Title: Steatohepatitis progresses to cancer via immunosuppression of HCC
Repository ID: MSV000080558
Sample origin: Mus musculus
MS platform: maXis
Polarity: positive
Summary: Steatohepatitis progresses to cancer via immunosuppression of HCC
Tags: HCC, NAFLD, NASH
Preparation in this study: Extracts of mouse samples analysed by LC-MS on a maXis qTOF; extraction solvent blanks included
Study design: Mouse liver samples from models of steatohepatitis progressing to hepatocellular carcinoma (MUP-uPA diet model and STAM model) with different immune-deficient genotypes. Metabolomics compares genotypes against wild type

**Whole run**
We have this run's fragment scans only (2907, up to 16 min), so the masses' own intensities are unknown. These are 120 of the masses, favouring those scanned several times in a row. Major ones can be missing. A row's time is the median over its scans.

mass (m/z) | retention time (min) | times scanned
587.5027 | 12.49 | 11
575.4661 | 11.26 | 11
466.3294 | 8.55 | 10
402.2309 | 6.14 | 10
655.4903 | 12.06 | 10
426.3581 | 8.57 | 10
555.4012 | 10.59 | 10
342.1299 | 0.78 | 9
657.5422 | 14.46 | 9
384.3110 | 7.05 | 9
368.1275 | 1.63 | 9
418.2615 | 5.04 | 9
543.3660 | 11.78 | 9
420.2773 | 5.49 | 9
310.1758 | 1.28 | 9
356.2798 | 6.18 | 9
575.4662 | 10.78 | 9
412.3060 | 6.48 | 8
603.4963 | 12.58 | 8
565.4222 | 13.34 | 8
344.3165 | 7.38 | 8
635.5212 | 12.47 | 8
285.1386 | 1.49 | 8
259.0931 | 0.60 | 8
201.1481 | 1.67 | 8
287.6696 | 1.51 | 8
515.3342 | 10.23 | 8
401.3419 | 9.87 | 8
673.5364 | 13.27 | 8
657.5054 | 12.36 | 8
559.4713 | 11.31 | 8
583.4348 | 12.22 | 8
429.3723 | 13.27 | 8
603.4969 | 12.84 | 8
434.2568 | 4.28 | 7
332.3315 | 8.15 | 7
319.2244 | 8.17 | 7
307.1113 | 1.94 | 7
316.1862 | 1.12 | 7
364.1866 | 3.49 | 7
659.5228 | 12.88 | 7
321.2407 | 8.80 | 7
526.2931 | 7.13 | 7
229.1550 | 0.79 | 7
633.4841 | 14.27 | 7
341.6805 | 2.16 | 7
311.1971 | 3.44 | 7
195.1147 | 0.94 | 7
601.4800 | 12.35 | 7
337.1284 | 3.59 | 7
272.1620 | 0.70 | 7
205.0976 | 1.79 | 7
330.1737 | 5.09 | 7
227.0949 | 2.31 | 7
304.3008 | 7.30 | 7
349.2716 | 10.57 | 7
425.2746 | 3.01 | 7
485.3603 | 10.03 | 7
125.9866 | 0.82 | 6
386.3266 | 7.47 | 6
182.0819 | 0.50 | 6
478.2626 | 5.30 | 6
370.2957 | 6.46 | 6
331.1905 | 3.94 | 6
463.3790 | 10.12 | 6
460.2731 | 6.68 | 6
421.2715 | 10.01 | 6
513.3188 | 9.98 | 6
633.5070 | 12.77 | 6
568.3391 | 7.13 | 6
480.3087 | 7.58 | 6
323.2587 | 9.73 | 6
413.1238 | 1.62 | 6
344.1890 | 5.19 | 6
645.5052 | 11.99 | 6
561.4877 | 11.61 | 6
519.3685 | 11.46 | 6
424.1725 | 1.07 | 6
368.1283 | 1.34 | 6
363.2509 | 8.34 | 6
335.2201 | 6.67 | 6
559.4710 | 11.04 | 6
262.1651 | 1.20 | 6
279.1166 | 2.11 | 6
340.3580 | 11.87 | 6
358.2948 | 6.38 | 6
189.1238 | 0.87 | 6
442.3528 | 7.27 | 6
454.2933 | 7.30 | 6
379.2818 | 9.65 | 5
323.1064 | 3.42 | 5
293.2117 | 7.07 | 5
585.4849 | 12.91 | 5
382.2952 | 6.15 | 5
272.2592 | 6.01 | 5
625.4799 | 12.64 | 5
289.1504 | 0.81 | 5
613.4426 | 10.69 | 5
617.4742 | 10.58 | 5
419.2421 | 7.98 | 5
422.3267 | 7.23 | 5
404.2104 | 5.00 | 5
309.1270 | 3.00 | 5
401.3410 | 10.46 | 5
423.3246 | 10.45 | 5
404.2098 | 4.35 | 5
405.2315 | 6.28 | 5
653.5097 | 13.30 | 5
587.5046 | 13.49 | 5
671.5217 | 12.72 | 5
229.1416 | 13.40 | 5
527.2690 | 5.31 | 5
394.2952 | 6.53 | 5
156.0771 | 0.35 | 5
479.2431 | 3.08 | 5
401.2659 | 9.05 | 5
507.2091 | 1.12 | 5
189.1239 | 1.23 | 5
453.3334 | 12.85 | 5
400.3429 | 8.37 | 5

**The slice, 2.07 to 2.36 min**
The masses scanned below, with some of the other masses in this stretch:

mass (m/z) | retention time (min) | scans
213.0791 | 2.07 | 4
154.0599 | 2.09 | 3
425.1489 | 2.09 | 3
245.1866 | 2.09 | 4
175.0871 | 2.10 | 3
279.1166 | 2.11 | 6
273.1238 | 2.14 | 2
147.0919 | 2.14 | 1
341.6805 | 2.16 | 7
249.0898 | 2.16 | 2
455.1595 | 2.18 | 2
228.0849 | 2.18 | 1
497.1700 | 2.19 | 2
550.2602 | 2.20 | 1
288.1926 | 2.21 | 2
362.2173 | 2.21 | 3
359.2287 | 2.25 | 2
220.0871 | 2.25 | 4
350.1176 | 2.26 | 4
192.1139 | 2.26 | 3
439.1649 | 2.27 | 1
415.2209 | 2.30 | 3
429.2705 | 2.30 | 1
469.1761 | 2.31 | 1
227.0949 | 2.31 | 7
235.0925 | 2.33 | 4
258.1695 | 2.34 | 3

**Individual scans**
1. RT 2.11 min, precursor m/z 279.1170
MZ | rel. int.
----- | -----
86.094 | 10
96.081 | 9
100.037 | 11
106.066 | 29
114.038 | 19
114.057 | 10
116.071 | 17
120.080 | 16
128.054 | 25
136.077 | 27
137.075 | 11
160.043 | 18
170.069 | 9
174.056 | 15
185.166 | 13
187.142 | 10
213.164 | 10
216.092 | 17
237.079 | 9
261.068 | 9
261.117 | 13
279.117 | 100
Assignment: Low-mass fragments fit 116.071 C5H10NO2+. Candidate ion formulas, none certain: C14H19N2O2S+, score 0.18. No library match.

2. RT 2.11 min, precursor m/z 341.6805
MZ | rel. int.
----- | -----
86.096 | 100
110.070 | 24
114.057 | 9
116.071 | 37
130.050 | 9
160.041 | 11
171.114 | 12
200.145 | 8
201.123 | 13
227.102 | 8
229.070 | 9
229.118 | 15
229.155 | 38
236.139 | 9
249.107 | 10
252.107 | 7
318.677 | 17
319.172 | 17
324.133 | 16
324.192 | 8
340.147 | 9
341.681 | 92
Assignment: Low-mass fragments fit 116.071 C5H10NO2+, 86.096 C5H12N+. Often a marker: 86.096 (leucine or isoleucine immonium); isomers are possible. No formula scored well. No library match.

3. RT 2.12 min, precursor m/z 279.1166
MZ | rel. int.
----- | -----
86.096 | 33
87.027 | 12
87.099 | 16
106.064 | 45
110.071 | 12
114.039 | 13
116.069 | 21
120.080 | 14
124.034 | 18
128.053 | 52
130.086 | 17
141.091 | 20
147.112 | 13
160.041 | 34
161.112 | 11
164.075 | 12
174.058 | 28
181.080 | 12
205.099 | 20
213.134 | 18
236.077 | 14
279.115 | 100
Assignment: Candidate ion formulas, none certain: C14H19N2O2S+, score 0.56. If right, neutral C14H18N2O2S, [M+H]+. If C14H19N2O2S+: fragments: 181.080 C9H13N2S+, 174.058 C7H12NO2S+, 164.075 C6H14NO2S+, 160.041 C9H6NO2+, 147.112 C6H15N2O2+, 141.091 C8H13O2+, 130.086 C6H12NO2+, 128.053 C6H10NS+, 120.080 C8H10N+, 116.069 C5H10NO2+, 106.064 C7H8N+, 87.027 C4H7S+, 86.096 C5H12N+. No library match.

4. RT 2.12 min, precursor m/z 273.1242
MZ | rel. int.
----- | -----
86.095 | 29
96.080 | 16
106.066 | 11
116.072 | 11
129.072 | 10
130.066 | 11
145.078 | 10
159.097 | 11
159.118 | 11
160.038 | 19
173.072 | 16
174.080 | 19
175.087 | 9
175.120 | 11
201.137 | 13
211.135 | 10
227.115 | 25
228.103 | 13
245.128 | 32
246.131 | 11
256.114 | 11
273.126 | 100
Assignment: Precursor loses CO to 245.128, CH3NO to 228.103. Low-mass fragments fit 130.066 C9H8N+, 116.072 C5H10NO2+, 86.095 C5H12N+. Often a marker: 130.066 (indole methylene), 86.095 (leucine or isoleucine immonium); isomers are possible. No formula scored well. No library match.

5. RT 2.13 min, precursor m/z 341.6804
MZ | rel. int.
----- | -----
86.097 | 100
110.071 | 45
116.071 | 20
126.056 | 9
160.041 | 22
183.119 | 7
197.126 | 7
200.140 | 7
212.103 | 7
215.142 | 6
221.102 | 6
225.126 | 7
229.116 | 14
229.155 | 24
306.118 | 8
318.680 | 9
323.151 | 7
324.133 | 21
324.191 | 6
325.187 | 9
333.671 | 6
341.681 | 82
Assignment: Low-mass fragments fit 116.071 C5H10NO2+, 86.097 C5H12N+. Often a marker: 86.097 (leucine or isoleucine immonium); isomers are possible. No formula scored well. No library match.

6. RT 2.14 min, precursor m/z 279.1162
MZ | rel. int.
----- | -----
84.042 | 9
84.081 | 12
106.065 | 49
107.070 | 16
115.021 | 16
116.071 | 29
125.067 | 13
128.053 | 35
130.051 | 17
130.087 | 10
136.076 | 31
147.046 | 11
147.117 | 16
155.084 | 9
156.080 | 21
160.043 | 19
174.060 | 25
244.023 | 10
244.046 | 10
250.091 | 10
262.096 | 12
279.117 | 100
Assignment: Low-mass fragments fit 147.117 C11H15+, 116.071 C5H10NO2+, 84.081 C5H10N+. Often a marker: 84.081 (lysine or pipecolate immonium); isomers are possible. No formula scored well. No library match.

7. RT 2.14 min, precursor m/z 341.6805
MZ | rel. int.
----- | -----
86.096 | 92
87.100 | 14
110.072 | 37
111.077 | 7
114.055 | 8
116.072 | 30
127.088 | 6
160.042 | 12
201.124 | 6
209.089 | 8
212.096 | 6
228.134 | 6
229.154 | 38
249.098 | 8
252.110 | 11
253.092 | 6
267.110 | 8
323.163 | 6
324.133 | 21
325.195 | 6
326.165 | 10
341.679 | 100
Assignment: Low-mass fragments fit 127.088 C6H11N2O+, 116.072 C5H10NO2+, 86.096 C5H12N+. Often a marker: 86.096 (leucine or isoleucine immonium); isomers are possible. No formula scored well. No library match.

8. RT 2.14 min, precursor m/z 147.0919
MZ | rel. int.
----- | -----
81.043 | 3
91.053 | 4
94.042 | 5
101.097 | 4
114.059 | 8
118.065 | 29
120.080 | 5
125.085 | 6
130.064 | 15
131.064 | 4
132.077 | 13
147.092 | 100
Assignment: C9H11N2+; most likely C9H10N2 as [M+H]+. No structure assigned. Estimated probability 0.92.
Candidates for C9H10N2 [M+H]+, with the chance of each: 2,8a-dihydro-1H-quinolin-3-imine, N=C1C=C2C=CC=CC2NC1 (0.07) | 1,4-dihydroisoquinolin-7-amine, Nc1ccc2c(c1)CN=CC2 (0.03) | 2-phenylpropane-1,3-diimine, N=CC(C=N)c1ccccc1 (0.03) | not listed (0.87)
Peak formulas, by exact mass: 81.043: C4H5N2+ (loss of C5H6) | 91.053: C7H7+ (loss of C2H4N2) | 118.065: C8H8N+ (loss of CH3N) | 120.080: C8H10N+ (loss of HCN) | 130.064: C9H8N+ (loss of NH3) | 147.092: C9H11N2+ (precursor)

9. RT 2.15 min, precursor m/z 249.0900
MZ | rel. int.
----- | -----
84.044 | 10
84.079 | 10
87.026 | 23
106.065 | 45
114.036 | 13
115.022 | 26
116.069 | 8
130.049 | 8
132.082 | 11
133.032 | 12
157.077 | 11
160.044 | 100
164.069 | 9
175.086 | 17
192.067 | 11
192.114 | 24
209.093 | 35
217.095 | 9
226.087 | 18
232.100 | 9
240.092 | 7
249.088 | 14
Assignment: Candidate ion formulas, none certain: C9H17N2O4S+, score 0.52. If right, neutral C9H16N2O4S, [M+H]+. If C9H17N2O4S+: fragments: 192.067 C7H14NO3S+, 164.069 C9H10NO2+, 160.044 C6H10NO2S+, 133.032 C5H9O2S+, 132.082 C9H10N+, 130.049 C5H8NO3+, 116.069 C5H10NO2+, 115.022 C5H7OS+, 114.036 C5H8NS+, 106.065 C7H8N+, 87.026 C4H7S+, 84.079 C5H10N+, 84.044 C4H6NO+. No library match.

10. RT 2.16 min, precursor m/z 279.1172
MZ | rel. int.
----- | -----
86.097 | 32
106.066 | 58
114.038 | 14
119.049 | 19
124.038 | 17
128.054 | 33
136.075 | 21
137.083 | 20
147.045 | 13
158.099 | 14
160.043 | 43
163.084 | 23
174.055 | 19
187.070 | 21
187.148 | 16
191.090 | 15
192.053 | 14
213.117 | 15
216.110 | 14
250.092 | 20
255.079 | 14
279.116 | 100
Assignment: Low-mass fragments fit 106.066 C7H8N+, 86.097 C5H12N+. Often a marker: 86.097 (leucine or isoleucine immonium); isomers are possible. Candidate ion formulas, none certain: C14H19N2O2S+, score 0.13. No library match.

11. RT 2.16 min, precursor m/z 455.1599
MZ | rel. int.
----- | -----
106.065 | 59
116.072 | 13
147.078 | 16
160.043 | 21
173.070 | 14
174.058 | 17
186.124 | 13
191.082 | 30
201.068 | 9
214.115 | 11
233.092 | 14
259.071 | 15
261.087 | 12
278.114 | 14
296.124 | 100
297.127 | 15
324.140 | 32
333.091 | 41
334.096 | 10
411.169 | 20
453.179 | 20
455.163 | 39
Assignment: Precursor loses CO2 to 411.169. Low-mass fragments fit 116.072 C5H10NO2+. No formula scored well. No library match.

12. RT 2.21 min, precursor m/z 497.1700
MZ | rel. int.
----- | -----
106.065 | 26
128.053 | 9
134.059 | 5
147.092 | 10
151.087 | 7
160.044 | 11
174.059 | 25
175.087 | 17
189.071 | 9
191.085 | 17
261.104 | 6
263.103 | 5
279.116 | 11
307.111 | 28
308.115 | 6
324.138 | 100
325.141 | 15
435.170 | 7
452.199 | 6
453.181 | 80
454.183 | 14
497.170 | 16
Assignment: C21H29N4O8S+; most likely C21H28N4O8S as [M+H]+. No structure assigned. Estimated probability 0.83. Likely class: Carboxylic acids and derivatives.
Candidates for C21H28N4O8S [M+H]+, with the chance of each: CC1(C)SC(C(NC(=O)C(NC(=O)CCC(N)C(=O)O)c2ccccc2)C(=O)O)NC1C(=O)O (in silico) (0.15) | not listed (0.85)
Peak formulas, by exact mass: 106.065: C7H8N+ | 128.053: C6H10NS+ | 134.059: C8H8NO+ | 147.092: C9H11N2+ | 151.087: C8H11N2O+ | 160.044: C6H10NO2S+ | 174.059: C7H12NO2S+ | 175.087: C10H11N2O+ | 435.170: C20H27N4O5S+ (loss of CH2O3) | 453.181: C20H29N4O6S+ (loss of CO2) | 497.170: C21H29N4O8S+ (precursor)

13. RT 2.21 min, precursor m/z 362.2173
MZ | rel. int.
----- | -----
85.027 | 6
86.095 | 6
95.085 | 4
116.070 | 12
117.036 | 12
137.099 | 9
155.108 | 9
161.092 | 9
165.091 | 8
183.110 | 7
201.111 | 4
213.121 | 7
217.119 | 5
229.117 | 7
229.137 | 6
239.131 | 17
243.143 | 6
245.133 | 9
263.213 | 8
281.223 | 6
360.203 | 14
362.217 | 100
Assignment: Low-mass fragments fit 155.108 C9H15O2+, 116.070 C5H10NO2+, 86.095 C5H12N+. Often a marker: 86.095 (leucine or isoleucine immonium); isomers are possible. No formula scored well. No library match.

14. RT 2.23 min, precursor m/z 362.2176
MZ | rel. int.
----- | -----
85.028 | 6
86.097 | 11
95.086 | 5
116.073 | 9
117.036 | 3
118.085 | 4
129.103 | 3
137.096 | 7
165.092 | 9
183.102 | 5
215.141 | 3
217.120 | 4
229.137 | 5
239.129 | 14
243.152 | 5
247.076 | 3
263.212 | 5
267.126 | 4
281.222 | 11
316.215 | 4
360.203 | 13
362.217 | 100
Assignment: Precursor loses CH2O2 to 316.215. Low-mass fragments fit 118.085 C5H12NO2+, 95.086 C7H11+, 86.097 C5H12N+. Often a marker: 86.097 (leucine or isoleucine immonium); isomers are possible. No formula scored well. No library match.

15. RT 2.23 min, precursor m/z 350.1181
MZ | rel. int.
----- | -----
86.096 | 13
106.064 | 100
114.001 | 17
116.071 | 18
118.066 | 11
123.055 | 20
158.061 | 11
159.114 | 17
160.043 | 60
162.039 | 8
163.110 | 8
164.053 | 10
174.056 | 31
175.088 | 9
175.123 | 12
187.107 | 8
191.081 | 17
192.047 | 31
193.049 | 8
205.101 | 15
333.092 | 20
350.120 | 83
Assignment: [M+H]+ of C16H19N3O4S; probably Ampicillin, CC1(C)SC2C(NC(=O)C(N)c3ccccc3)C(=O)N2C1C(=O)O or a near isomer. Estimated probability 0.77.
Peak formulas, by exact mass: 86.096: C5H12N+ | 106.064: C7H8N+ | 114.001: C4H4NOS+ | 116.071: C5H10NO2+ | 118.066: C8H8N+ | 123.055: C6H7N2O+ | 158.061: C10H8NO+ | 159.114: C7H15N2O2+ | 160.043: C6H10NO2S+ | 164.053: C9H10NS+ | 174.056: C10H8NO2+ | 175.088: C7H15N2OS+ | 175.123: C11H15N2+ | 187.107: C8H15N2O3+ | 191.081: C10H11N2O2+ | 192.047: C10H10NOS+ | 333.092: C16H17N2O4S+ (loss of NH3) | 350.120: C16H20N3O4S+ (precursor)

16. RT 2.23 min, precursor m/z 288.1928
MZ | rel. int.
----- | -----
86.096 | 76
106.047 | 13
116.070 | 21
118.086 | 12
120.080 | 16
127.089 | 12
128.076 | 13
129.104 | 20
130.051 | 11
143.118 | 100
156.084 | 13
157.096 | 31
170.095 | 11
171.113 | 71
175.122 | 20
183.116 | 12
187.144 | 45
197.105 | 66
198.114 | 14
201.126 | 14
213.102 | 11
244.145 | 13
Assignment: C13H26N3O4+; most likely C13H25N3O4 as [M+H]+. No structure assigned. This scan alone may not settle the call. Estimated probability 0.72.
Candidates for C13H25N3O4 [M+H]+, with the chance of each: Ile-Gly-Val, CCC(C)C(N)C(=O)NCC(=O)NC(C(=O)O)C(C)C (0.10) | Gly-Ile-Val, CCC(C)C(NC(=O)CN)C(=O)NC(C(=O)O)C(C)C (0.06) | Gly-Leu-Val, CC(C)CC(NC(=O)CN)C(=O)NC(C(=O)O)C(C)C (0.04) | Leu-Gly-Val, CC(C)CC(N)C(=O)NCC(=O)NC(C(=O)O)C(C)C (0.04) | not listed (0.76)
Peak formulas, by exact mass: 86.096: C5H12N+ | 116.070: C5H10NO2+ | 118.086: C5H12NO2+ | 120.080: C8H10N+ | 130.051: C5H8NO3+ | 143.118: C7H15N2O+ | 157.096: C7H13N2O2+ | 170.095: C12H12N+ | 171.113: C8H15N2O2+ | 175.122: C11H15N2+ | 187.144: C9H19N2O2+ | 198.114: C10H16NO3+ (loss of C3H10N2O)

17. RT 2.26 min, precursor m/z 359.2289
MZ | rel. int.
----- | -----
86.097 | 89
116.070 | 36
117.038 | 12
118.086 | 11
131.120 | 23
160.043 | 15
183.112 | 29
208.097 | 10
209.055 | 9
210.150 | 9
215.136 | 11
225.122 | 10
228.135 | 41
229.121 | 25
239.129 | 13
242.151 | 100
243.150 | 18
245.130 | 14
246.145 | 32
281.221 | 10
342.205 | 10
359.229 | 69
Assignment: Ion formula probably C16H31N4O5+. Estimated probability 0.82.
Candidates for C16H30N4O5 [M+H]+, with the chance of each: Leu-Asn-Ile, CCC(C)C(NC(=O)C(CC(N)=O)NC(=O)C(N)CC(C)C)C(=O)O (0.14) | Ile-Gln-Val, CCC(C)C(N)C(=O)NC(CCC(N)=O)C(=O)NC(C(=O)O)C(C)C (0.09) | Leu-Gln-Val, CC(C)CC(N)C(=O)NC(CCC(N)=O)C(=O)NC(C(=O)O)C(C)C (0.07) | Leu-Asn-Leu, CC(C)CC(N)C(=O)NC(CC(N)=O)C(=O)NC(CC(C)C)C(=O)O (0.07) | Gln-Ile-Val, CCC(C)C(NC(=O)C(N)CCC(N)=O)C(=O)NC(C(=O)O)C(C)C (0.07) | not listed (0.56)
Peak formulas, by exact mass: 86.097: C5H12N+ | 116.070: C5H10NO2+ | 118.086: C5H12NO2+ | 183.112: C9H15N2O2+ | 210.150: C12H20NO2+ | 225.122: C11H17N2O3+ | 228.135: C10H18N3O3+ | 239.129: C13H19O4+ | 242.151: C11H20N3O3+ | 243.150: C15H19N2O+ | 245.130: C14H17N2O2+ | 246.145: C10H20N3O4+ | 342.205: C16H28N3O5+ (loss of NH3) | 359.229: C16H31N4O5+ (precursor)

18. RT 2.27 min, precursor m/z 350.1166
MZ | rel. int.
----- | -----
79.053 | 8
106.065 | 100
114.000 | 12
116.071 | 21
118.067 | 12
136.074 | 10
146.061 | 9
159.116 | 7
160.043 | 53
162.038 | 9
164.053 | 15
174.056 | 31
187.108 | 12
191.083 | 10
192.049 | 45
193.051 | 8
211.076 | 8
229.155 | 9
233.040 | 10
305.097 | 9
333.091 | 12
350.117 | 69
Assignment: C16H20N3O4S+; most likely C16H19N3O4S as [M+H]+. No structure assigned. Estimated probability 0.95. Likely class: Lactams.
Candidates for C16H19N3O4S [M+H]+, with the chance of each: Ampicillin, CC1(C)SC2C(NC(=O)C(N)c3ccccc3)C(=O)N2C1C(=O)O (0.13) | not listed (0.87)
Peak formulas, by exact mass: 79.053: C6H7+ | 106.065: C7H8N+ | 114.000: C4H4NOS+ | 116.071: C5H10NO2+ | 118.067: C8H8N+ | 136.074: C8H10NO+ | 146.061: C9H8NO+ | 159.116: C12H15+ | 160.043: C6H10NO2S+ | 162.038: C9H8NS+ | 164.053: C9H10NS+ | 187.108: C8H15N2O3+ | 192.049: C10H10NOS+ | 233.040: C11H9N2O2S+ | 305.097: C15H17N2O3S+ (loss of CH3NO) | 333.091: C16H17N2O4S+ (loss of NH3) | 350.117: C16H20N3O4S+ (precursor)

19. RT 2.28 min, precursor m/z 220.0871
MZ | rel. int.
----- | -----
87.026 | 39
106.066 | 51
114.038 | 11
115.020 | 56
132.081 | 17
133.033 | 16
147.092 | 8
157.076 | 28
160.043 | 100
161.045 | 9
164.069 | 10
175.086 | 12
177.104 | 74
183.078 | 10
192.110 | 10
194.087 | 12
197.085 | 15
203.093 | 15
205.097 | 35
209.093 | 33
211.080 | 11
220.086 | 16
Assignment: Low-mass fragments fit 132.081 C9H10N+, 106.066 C7H8N+. No formula scored well. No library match.

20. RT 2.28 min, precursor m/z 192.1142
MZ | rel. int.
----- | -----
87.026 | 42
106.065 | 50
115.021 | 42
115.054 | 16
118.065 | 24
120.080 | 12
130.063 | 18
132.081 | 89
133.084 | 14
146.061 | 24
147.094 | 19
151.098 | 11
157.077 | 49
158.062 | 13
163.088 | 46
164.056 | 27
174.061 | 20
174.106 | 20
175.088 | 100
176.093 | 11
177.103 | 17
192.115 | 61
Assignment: C10H14N3O+; most likely C10H13N3O as [M+H]+. No structure assigned. This scan alone may not settle the call. Estimated probability 0.83.
Candidates, with the chance of each: 4-Hydroxydebrisoquine, N=C(N)N1Cc2ccccc2C(O)C1 as [M+H]+ (0.20) | 4-(Methylnitrosamino)-1-(3-pyridyl)-1-butanol, CN(CCCC(O)c1cccnc1)N=O as [M+H-H2O]+ (0.04) | 1-[4-(aminomethyl)phenyl]imidazolidin-2-one, NCc1ccc(N2CCNC2=O)cc1 as [M+H]+ (0.03) | not listed (0.73)
Peak formulas, by exact mass: 106.065: C7H8N+ (loss of C3H6N2O) | 115.054: C9H7+ (loss of CH7N3O) | 118.065: C8H8N+ (loss of C2H6N2O) | 120.080: C8H10N+ (loss of C2H4N2O) | 132.081: C9H10N+ (loss of CH4N2O) | 146.061: C9H8NO+ (loss of CH6N2) | 157.077: C10H9N2+ (loss of H2O + NH3) | 175.088: C10H11N2O+ (loss of NH3) | 192.115: C10H14N3O+ (precursor)

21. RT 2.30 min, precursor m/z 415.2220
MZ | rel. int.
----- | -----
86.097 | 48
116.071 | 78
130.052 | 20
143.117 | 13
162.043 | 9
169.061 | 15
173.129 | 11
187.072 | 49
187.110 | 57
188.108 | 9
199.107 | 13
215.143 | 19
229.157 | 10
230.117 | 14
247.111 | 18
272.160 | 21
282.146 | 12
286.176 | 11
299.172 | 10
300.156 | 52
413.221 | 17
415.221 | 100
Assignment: Low-mass fragments fit 116.071 C5H10NO2+, 86.097 C5H12N+. Often a marker: 86.097 (leucine or isoleucine immonium); isomers are possible. Candidate ion formulas, none certain: C23H31N2O5+, score 0.36. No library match.

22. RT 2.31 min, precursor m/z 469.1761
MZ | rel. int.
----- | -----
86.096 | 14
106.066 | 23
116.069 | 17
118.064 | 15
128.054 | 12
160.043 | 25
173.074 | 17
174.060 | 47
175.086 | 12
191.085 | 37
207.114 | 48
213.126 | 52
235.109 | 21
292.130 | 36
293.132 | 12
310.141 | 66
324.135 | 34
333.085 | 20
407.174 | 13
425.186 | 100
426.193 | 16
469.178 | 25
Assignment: Precursor loses CO2 to 425.186. Low-mass fragments fit 116.069 C5H10NO2+, 106.066 C7H8N+, 86.096 C5H12N+. No formula scored well. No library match.

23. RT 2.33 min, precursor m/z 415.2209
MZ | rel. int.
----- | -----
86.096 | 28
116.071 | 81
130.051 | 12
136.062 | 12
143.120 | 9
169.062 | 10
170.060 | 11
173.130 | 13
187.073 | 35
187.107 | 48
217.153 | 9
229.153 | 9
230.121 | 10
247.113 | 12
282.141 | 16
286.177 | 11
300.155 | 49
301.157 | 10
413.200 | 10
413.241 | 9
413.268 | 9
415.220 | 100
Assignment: Precursor loses C5H7NO3 to 286.177. Low-mass fragments fit 116.071 C5H10NO2+, 86.096 C5H12N+. Often a marker: 86.096 (leucine or isoleucine immonium); isomers are possible. No formula scored well. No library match.

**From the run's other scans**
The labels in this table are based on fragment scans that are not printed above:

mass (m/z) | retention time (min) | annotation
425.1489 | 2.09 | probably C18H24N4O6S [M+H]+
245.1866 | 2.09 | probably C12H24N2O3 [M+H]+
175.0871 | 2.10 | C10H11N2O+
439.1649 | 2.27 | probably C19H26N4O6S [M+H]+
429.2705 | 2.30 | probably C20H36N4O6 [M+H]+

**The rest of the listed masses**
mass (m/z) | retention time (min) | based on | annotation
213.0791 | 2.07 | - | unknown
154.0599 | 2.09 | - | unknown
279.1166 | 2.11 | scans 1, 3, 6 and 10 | unknown
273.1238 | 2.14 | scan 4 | unknown
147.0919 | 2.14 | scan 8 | probably C9H10N2 [M+H]+
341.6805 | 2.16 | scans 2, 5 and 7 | unknown
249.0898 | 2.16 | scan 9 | unknown
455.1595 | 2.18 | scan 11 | unknown
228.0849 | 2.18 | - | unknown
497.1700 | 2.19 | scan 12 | probably C21H28N4O8S [M+H]+
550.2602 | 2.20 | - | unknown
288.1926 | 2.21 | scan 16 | probably C13H25N3O4 [M+H]+
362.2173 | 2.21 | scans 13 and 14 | unknown
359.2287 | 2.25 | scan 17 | tentatively C16H31N4O5+
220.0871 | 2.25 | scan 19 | unknown
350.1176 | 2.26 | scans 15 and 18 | likely Ampicillin or an isomer, C16H19N3O4S [M+H]+
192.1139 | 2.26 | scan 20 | probably C10H13N3O [M+H]+
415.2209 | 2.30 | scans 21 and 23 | unknown
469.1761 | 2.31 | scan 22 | unknown
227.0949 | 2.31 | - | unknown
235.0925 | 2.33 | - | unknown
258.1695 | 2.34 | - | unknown